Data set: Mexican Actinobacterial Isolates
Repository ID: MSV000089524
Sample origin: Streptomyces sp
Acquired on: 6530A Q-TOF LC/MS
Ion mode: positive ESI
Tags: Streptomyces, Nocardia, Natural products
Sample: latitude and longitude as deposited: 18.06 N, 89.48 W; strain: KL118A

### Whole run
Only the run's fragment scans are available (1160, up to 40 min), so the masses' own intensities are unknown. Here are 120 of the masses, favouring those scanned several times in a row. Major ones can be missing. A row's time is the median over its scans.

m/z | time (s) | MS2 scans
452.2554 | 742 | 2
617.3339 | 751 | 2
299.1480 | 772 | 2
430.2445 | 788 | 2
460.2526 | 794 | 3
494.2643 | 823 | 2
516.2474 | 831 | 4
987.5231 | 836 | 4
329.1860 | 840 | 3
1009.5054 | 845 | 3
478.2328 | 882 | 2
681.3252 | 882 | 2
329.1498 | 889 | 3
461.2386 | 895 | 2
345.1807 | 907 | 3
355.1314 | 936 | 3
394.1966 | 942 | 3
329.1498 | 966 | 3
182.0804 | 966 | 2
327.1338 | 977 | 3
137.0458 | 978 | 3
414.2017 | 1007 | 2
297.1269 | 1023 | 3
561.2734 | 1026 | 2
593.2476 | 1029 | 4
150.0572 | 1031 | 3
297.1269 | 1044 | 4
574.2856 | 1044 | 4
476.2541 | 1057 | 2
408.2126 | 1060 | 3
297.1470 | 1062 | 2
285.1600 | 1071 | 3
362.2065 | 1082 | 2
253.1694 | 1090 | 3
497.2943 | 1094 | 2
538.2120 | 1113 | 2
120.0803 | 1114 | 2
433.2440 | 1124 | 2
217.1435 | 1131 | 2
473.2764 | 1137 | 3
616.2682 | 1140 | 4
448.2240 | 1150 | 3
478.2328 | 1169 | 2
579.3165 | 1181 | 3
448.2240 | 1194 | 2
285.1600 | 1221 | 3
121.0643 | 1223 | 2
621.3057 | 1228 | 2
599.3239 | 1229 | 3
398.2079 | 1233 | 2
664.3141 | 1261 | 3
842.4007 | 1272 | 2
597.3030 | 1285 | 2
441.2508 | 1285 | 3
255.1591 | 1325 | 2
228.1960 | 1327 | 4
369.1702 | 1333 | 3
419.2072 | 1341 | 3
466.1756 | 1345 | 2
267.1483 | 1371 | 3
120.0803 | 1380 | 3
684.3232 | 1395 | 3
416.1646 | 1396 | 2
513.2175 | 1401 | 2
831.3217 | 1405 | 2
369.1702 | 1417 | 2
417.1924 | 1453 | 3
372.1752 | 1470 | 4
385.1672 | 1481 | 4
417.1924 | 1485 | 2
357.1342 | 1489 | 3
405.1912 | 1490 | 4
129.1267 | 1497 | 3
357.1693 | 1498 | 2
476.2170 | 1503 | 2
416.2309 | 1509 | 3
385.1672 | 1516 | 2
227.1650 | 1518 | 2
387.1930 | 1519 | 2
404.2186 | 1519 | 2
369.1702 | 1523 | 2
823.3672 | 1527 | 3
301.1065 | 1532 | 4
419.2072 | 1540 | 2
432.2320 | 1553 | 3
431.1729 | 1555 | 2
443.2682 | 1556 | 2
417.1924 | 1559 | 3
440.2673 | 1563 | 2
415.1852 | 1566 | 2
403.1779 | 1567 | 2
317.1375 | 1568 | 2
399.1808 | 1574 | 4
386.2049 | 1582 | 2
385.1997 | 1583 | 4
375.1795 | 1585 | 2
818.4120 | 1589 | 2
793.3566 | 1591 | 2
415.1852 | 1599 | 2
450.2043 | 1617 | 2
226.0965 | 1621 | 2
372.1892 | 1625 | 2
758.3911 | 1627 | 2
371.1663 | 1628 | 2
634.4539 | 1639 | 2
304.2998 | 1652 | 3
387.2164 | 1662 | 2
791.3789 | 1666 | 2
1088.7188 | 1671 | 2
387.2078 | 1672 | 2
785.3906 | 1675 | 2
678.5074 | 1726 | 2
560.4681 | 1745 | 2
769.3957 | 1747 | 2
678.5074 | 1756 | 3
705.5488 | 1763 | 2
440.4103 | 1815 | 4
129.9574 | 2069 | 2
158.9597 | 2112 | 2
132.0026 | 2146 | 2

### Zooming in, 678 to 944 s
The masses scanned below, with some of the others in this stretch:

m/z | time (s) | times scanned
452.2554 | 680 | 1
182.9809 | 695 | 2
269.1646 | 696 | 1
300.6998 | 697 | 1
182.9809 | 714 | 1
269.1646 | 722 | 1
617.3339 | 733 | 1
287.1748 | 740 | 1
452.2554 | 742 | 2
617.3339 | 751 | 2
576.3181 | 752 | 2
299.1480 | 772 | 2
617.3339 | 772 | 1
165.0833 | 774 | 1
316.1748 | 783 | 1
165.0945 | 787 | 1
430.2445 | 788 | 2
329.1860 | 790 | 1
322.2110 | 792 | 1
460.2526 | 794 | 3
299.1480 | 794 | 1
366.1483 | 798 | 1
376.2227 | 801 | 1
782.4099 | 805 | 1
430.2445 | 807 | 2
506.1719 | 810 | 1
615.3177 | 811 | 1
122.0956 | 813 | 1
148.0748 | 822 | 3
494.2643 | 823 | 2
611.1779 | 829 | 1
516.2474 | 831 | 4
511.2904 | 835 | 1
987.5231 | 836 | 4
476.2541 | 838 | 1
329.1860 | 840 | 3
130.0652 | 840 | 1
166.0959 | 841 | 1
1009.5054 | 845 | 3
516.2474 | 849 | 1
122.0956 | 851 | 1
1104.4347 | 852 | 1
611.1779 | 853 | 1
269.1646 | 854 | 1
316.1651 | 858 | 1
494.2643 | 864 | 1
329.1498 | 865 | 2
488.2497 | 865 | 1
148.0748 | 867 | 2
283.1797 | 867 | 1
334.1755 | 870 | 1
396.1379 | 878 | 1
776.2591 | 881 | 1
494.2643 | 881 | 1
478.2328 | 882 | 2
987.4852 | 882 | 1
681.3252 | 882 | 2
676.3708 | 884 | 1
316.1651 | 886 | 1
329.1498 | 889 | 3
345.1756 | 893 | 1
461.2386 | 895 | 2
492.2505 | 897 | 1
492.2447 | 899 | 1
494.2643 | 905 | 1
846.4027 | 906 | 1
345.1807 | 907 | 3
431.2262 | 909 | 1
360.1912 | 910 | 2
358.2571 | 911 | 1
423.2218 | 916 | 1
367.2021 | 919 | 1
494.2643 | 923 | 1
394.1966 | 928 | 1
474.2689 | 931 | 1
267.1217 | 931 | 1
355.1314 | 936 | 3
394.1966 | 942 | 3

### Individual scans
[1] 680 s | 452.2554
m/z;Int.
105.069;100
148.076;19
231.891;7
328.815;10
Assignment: Best ion formula, uncertain: C26H34N3O4+.
Fragment ions: 105.069: C8H9+; 148.076: C9H10NO+

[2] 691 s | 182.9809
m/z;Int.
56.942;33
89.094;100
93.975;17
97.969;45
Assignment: Reads as inorganic or metal-containing ion. A better scan would help confirm this.

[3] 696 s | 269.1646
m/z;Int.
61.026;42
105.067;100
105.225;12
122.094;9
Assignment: [M+H]+ of C17H20N2O; best candidate, uncertain: 1,3-Diphenethylurea, O=C(NCCc1ccccc1)NCCc1ccccc1. Some main peaks are unassigned, so the spectrum may be mixed.

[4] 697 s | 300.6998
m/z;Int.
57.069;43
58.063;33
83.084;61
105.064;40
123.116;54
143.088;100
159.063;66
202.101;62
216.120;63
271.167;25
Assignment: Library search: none. No formula scored well. Fragments with one fitting formula: 83.084 C6H11+, 58.063 C3H8N+, 57.069 C4H9+.

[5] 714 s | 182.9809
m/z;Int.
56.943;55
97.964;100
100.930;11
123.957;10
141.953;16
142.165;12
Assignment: Reads as inorganic or metal-containing ion.

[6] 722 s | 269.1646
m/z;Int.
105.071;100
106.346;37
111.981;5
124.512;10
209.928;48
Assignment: Best ion formula, uncertain: C17H21N2O+.
Ranked candidates for C17H20N2O [M+H]+: 1,3-Diphenethylurea, O=C(NCCc1ccccc1)NCCc1ccccc1 (42%); none of these (58%)
Fragment ions: 105.071: C8H9+ loss of C9H12N2O

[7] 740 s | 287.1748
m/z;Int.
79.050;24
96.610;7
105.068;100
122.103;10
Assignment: Ion C17H23N2O2+, likely [M+H]+ of C17H22N2O2; structure open.
Fragment ions: 105.068: C8H9+ loss of C9H14N2O2

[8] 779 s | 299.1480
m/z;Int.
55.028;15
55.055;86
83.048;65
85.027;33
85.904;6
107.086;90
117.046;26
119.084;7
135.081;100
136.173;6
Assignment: Ion C15H23O6+, likely [M+H]+ of C15H22O6; structure open. A better scan would help confirm this.
Fragment ions: 55.055: C4H7+; 83.048: C5H7O+; 85.027: C4H5O2+; 107.086: C8H11+ loss of C7H12O6; 119.084: C9H11+ loss of C6H12O6; 135.081: C9H11O+ loss of C6H12O5

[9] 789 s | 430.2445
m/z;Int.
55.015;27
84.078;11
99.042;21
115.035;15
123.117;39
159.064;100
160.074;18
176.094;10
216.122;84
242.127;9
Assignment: [M+H]+ of C21H35NO8; best candidate, uncertain: COC(=O)CCC(=O)OCCN1C(C)(C)CC(OC(=O)CCC(=O)OC)CC1(C)C. A better scan would help confirm this.
Ranked candidates for C21H35NO8 [M+H]+: COC(=O)CCC(=O)OCCN1C(C)(C)CC(OC(=O)CCC(=O)OC)CC1(C)C (67%); none of these (33%)
Fragment ions: 123.117: C9H15+; 159.064: C7H11O4+; 160.074: C10H10NO+; 216.122: C10H18NO4+

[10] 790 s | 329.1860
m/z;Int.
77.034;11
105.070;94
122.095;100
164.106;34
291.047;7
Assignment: Ion formula C19H25N2O3+; adduct and structure open.
Fragment ions: 105.070: C8H9+; 122.095: C8H12N+; 164.106: C10H14NO+ loss of C9H11NO2

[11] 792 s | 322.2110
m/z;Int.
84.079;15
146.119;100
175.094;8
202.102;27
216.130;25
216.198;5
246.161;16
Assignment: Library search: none. No formula scored well. Fragments with one fitting formula: 146.119 C7H16NO2+, 84.079 C5H10N+.

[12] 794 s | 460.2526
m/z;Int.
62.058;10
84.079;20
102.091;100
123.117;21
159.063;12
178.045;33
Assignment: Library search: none. Ranked ion formulas (unconfirmed): C20H39NNaO9+ 0.11. Fragments with one fitting formula: 84.079 C5H10N+, 62.058 C2H8NO+.

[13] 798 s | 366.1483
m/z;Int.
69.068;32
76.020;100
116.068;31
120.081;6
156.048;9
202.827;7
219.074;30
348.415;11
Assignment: Best ion formula, uncertain: C17H24N3O4S+.
Ranked candidates for C17H23N3O4S [M+H]+: Cys-Phe-Pro, NC(CS)C(=O)NC(Cc1ccccc1)C(=O)N1CCCC1C(=O)O (46%); Phe-Cys-Pro, NC(Cc1ccccc1)C(=O)NC(CS)C(=O)N1CCCC1C(=O)O (5%); none of these (49%)
Fragment ions: 69.068: C5H9+; 120.081: C8H10N+; 156.048: C7H10NOS+; 219.074: C11H11N2O3+ loss of C6H13NOS

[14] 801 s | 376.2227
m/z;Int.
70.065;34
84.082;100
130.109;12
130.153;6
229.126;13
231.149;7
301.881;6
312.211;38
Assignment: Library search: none. No formula scored well. Fragments with one fitting formula: 84.082 C5H10N+, 70.065 C4H8N+.

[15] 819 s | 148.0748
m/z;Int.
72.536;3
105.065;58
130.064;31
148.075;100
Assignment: Ion formula C9H10NO+; adduct and structure open. A better scan would help confirm this.

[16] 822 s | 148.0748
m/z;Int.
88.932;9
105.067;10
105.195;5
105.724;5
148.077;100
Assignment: Ion formula C9H10NO+; adduct and structure open. A better scan would help confirm this.

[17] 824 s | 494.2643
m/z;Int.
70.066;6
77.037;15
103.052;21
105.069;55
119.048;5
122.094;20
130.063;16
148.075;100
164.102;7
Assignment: Best ion formula, uncertain: C28H36N3O5+.
Fragment ions: 70.066: C4H8N+; 77.037: C6H5+; 103.052: C8H7+; 105.069: C8H9+; 119.048: C8H7O+; 122.094: C3H12N3O2+; 148.075: C9H10NO+; 164.102: C5H14N3O3+

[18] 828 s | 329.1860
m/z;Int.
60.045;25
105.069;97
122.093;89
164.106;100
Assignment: Ion formula C19H25N2O3+; adduct and structure open.
Fragment ions: 60.045: C2H6NO+; 105.069: C8H9+; 164.106: C10H14NO+ loss of C9H11NO2

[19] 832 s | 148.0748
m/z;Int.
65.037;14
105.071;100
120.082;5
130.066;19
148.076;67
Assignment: Ion C9H10NO+, likely [M+H]+ of C9H9NO; structure open.
Ranked candidates for C9H9NO [M+H]+: 2,6-dihydro-1H-cyclohepta[c]pyrrol-3-one, O=C1NCC2=C1C=CCC=C2 (37%); 2-phenylethyl isocyanate, O=C=NCCc1ccccc1 (17%); (3,5-dimethylphenyl) cyanate, Cc1cc(C)cc(OC#N)c1 (3%); none of these (43%)
Fragment ions: 65.037: C5H5+ loss of C4H5NO; 105.071: C8H9+ loss of HNCO; 120.082: C8H10N+ loss of CO; 130.066: C9H8N+ loss of H2O; 148.076: precursor

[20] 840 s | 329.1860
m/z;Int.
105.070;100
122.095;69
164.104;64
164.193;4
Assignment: Ion formula C19H25N2O3+; adduct and structure open.
Fragment ions: 105.070: C8H9+; 122.095: C8H12N+

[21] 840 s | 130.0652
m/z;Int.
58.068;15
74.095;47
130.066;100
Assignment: Best ion formula, uncertain: C9H8N+. Another ion of the same compound would help confirm this.

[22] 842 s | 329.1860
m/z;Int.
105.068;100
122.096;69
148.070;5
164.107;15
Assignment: Ion formula C19H25N2O3+; adduct and structure open.
Fragment ions: 105.068: C8H9+; 122.096: C8H12N+; 164.107: C10H14NO+ loss of C9H11NO2

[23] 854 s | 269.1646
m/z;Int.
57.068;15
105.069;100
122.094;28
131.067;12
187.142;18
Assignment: Likely 1,3-Diphenethylurea, O=C(NCCc1ccccc1)NCCc1ccccc1 (C17H20N2O, [M+H]+).
Ranked candidates for C17H20N2O [M+H]+: 1,3-Diphenethylurea, O=C(NCCc1ccccc1)NCCc1ccccc1 (76%); none of these (24%)
Fragment ions: 57.068: C4H9+; 105.069: C8H9+ from *CCc1ccccc1

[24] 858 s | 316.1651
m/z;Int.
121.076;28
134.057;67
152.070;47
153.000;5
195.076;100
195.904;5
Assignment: Best ion formula, uncertain: C17H22N3O3+.
Fragment ions: 121.076: C7H9N2+ loss of C10H13NO3; 134.057: C3H8N3O3+ loss of C14H14; 152.070: C8H10NO2+ loss of C9H12N2O; 195.076: C9H11N2O3+ loss of C8H11N

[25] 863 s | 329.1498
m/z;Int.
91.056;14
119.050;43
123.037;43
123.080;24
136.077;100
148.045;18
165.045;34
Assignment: Tentatively Tyr-Phe, NC(Cc1ccc(O)cc1)C(=O)NC(Cc1ccccc1)C(=O)O or a related isomer (C18H20N2O4, [M+H]+). Class: Carboxylic acids and derivatives.
Fragment ions: 91.056: C7H7+; 119.050: C8H7O+; 123.080: C8H11O+; 136.077: C8H10NO+ loss of C10H11NO3

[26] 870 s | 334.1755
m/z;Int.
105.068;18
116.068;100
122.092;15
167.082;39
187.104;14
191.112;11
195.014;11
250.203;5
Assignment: Best ion formula, uncertain: C17H24N3O4+. A better scan would help confirm this. Some main peaks are unassigned, so the spectrum may be mixed.

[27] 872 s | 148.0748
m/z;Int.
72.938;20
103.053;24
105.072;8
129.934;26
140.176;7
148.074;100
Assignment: Best ion formula, uncertain: C9H10NO+.

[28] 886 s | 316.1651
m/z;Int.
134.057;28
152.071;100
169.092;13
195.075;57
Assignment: Best ion formula, uncertain: C17H22N3O3+.
Fragment ions: 134.057: C3H8N3O3+ loss of C14H14; 152.071: C8H10NO2+ loss of C9H12N2O; 195.075: C9H11N2O3+ loss of C8H11N

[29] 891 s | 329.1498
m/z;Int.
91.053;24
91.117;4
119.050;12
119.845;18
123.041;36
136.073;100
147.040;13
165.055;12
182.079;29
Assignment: Ion C18H21N2O4+, likely [M+H]+ of C18H20N2O4; structure open. Class: Carboxylic acids and derivatives.
Fragment ions: 91.053: C7H7+; 119.050: C8H7O+; 123.041: C2H7N2O4+; 147.040: C4H7N2O4+ loss of C14H14; 165.055: C9H9O3+ loss of C9H12N2O; 182.079: C9H12NO3+ loss of C9H9NO

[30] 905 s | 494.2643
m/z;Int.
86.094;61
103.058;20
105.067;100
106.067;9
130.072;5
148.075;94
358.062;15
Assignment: Best ion formula, uncertain: C28H36N3O5+.
Fragment ions: 105.067: C3H9N2O2+; 148.075: C9H10NO+

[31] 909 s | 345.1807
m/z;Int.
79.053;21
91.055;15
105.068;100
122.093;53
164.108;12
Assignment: Ion C19H25N2O4+, likely [M+H]+ of C19H24N2O4; structure open.
Fragment ions: 79.053: C6H7+; 91.055: C7H7+; 105.068: C8H9+; 164.108: C10H14NO+ loss of C9H11NO3

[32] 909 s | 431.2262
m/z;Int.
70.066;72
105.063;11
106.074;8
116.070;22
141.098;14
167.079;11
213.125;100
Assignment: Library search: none. No formula scored well. Fragments with one fitting formula: 116.070 C5H10NO2+, 70.066 C4H8N+.

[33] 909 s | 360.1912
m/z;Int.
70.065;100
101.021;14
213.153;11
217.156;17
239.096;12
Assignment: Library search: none. Ranked ion formulas (unconfirmed): C19H26N3O4+ 0.30. Fragments with one fitting formula: 70.065 C4H8N+.

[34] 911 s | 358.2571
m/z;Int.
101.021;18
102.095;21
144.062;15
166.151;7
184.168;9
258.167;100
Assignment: Ion C19H36NO5+, likely [M+H]+ of C19H35NO5; structure open. A better scan would help confirm this.
Ranked candidates for C19H35NO5 [M+H]+: CCC(CC)(C(=O)OC)C(=O)OCCN1C(C)(C)CC(O)CC1(C)C (33%); none of these (67%)
Fragment ions: 101.021: C4H5O3+; 184.168: C11H22NO+ loss of C8H14O4; 258.167: C13H24NO4+ loss of C6H12O

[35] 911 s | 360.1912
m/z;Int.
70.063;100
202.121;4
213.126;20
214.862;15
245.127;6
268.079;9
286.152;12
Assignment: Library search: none. Ranked ion formulas (unconfirmed): C19H26N3O4+ 0.18. Fragments with one fitting formula: 70.063 C4H8N+.

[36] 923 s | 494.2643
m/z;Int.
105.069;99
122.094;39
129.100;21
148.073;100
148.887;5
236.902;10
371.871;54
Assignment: Best ion formula, uncertain: C28H36N3O5+.
Fragment ions: 105.069: C8H9+; 122.094: C3H12N3O2+; 148.073: C4H10N3O3+

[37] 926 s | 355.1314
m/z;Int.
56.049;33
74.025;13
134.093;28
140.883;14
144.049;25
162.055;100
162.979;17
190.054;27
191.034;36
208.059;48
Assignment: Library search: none. No formula scored well. Fragments with one fitting formula: 74.025 C2H4NO2+, 56.049 C3H6N+.

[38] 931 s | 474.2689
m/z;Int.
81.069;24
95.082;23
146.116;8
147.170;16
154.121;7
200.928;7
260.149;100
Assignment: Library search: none. Ranked ion formulas (unconfirmed): C21H41NNaO9+ 0.16.

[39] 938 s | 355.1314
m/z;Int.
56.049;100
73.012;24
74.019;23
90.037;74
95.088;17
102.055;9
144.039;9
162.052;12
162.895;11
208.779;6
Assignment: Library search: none. Ranked ion formulas (unconfirmed): C16H23N2O5S+ 0.08. Fragments with one fitting formula: 102.055 C4H8NO2+, 56.049 C3H6N+.

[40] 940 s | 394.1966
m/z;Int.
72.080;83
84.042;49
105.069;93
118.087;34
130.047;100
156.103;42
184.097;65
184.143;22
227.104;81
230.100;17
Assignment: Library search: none. No formula scored well. Fragments with one fitting formula: 118.087 C5H12NO2+, 72.080 C4H10N+.

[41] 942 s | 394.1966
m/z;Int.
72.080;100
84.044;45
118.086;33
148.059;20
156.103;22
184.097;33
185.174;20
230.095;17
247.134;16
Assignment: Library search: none. Ranked ion formulas (unconfirmed): C19H28N3O6+ 0.22. Fragments with one fitting formula: 118.086 C5H12NO2+, 72.080 C4H10N+.

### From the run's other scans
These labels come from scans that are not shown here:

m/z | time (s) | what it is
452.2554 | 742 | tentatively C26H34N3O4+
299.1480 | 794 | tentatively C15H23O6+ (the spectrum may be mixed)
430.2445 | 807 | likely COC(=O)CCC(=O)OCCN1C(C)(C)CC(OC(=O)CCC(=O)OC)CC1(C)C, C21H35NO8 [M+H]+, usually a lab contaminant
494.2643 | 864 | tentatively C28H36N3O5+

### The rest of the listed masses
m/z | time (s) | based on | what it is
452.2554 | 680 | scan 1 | tentatively C26H34N3O4+
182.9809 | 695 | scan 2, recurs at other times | probably an inorganic or metal-containing ion (perhaps background, or a peak's tail)
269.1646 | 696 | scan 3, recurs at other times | tentatively 1,3-Diphenethylurea, C17H20N2O [M+H]+ (the spectrum may be mixed) (perhaps background, or a peak's tail)
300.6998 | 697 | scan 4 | unknown
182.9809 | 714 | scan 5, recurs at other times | probably an inorganic or metal-containing ion (perhaps background, or a peak's tail)
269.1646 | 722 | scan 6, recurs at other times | tentatively C17H21N2O+ (perhaps background, or a peak's tail)
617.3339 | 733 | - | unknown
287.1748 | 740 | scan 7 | probably C17H22N2O2 [M+H]+
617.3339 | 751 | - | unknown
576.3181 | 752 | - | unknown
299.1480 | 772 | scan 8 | probably C15H22O6 [M+H]+
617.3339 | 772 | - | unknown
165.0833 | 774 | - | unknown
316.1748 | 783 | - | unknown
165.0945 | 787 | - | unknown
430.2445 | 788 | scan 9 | tentatively COC(=O)CCC(=O)OCCN1C(C)(C)CC(OC(=O)CCC(=O)OC)CC1(C)C, C21H35NO8 [M+H]+, usually a lab contaminant
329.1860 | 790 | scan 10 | C19H25N2O3+
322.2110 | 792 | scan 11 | unknown
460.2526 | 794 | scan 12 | unknown
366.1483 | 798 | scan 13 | tentatively C17H24N3O4S+
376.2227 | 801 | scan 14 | unknown
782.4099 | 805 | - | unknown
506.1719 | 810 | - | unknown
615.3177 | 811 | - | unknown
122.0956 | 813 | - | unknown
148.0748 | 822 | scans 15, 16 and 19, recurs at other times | probably C9H9NO [M+H]+ (perhaps background, or a peak's tail)
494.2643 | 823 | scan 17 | tentatively C28H36N3O5+
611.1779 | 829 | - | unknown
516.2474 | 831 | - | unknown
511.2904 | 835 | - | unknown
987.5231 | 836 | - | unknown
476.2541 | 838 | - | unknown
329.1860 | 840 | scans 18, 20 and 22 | C19H25N2O3+
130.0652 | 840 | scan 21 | tentatively C9H8N+
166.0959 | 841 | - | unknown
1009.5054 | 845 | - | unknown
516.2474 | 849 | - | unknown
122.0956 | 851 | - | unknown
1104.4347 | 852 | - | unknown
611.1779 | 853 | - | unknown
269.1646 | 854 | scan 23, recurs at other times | likely 1,3-Diphenethylurea, C17H20N2O [M+H]+ (perhaps background, or a peak's tail)
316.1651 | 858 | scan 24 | tentatively C17H22N3O3+
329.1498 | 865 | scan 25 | tentatively Tyr-Phe or an isomer, C18H20N2O4 [M+H]+
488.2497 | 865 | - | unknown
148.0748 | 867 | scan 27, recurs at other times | tentatively C9H10NO+ (perhaps background, or a peak's tail)
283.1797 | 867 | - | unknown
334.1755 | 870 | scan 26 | tentatively C17H24N3O4+ (the spectrum may be mixed)
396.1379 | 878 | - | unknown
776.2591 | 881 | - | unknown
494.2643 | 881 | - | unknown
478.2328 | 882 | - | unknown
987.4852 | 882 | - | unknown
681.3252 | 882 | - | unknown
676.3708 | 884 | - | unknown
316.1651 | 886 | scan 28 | tentatively C17H22N3O3+
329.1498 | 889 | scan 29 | probably C18H20N2O4 [M+H]+
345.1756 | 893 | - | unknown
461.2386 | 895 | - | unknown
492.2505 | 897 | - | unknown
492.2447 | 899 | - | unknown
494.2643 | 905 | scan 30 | tentatively C28H36N3O5+
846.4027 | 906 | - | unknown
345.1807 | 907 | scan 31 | probably C19H24N2O4 [M+H]+
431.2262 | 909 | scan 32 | unknown
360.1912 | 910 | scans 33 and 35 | unknown
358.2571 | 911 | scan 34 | probably C19H35NO5 [M+H]+
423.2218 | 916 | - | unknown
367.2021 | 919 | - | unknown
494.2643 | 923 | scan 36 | tentatively C28H36N3O5+
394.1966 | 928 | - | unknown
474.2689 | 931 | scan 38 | unknown
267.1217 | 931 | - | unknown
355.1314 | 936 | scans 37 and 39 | unknown
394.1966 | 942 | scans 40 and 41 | unknown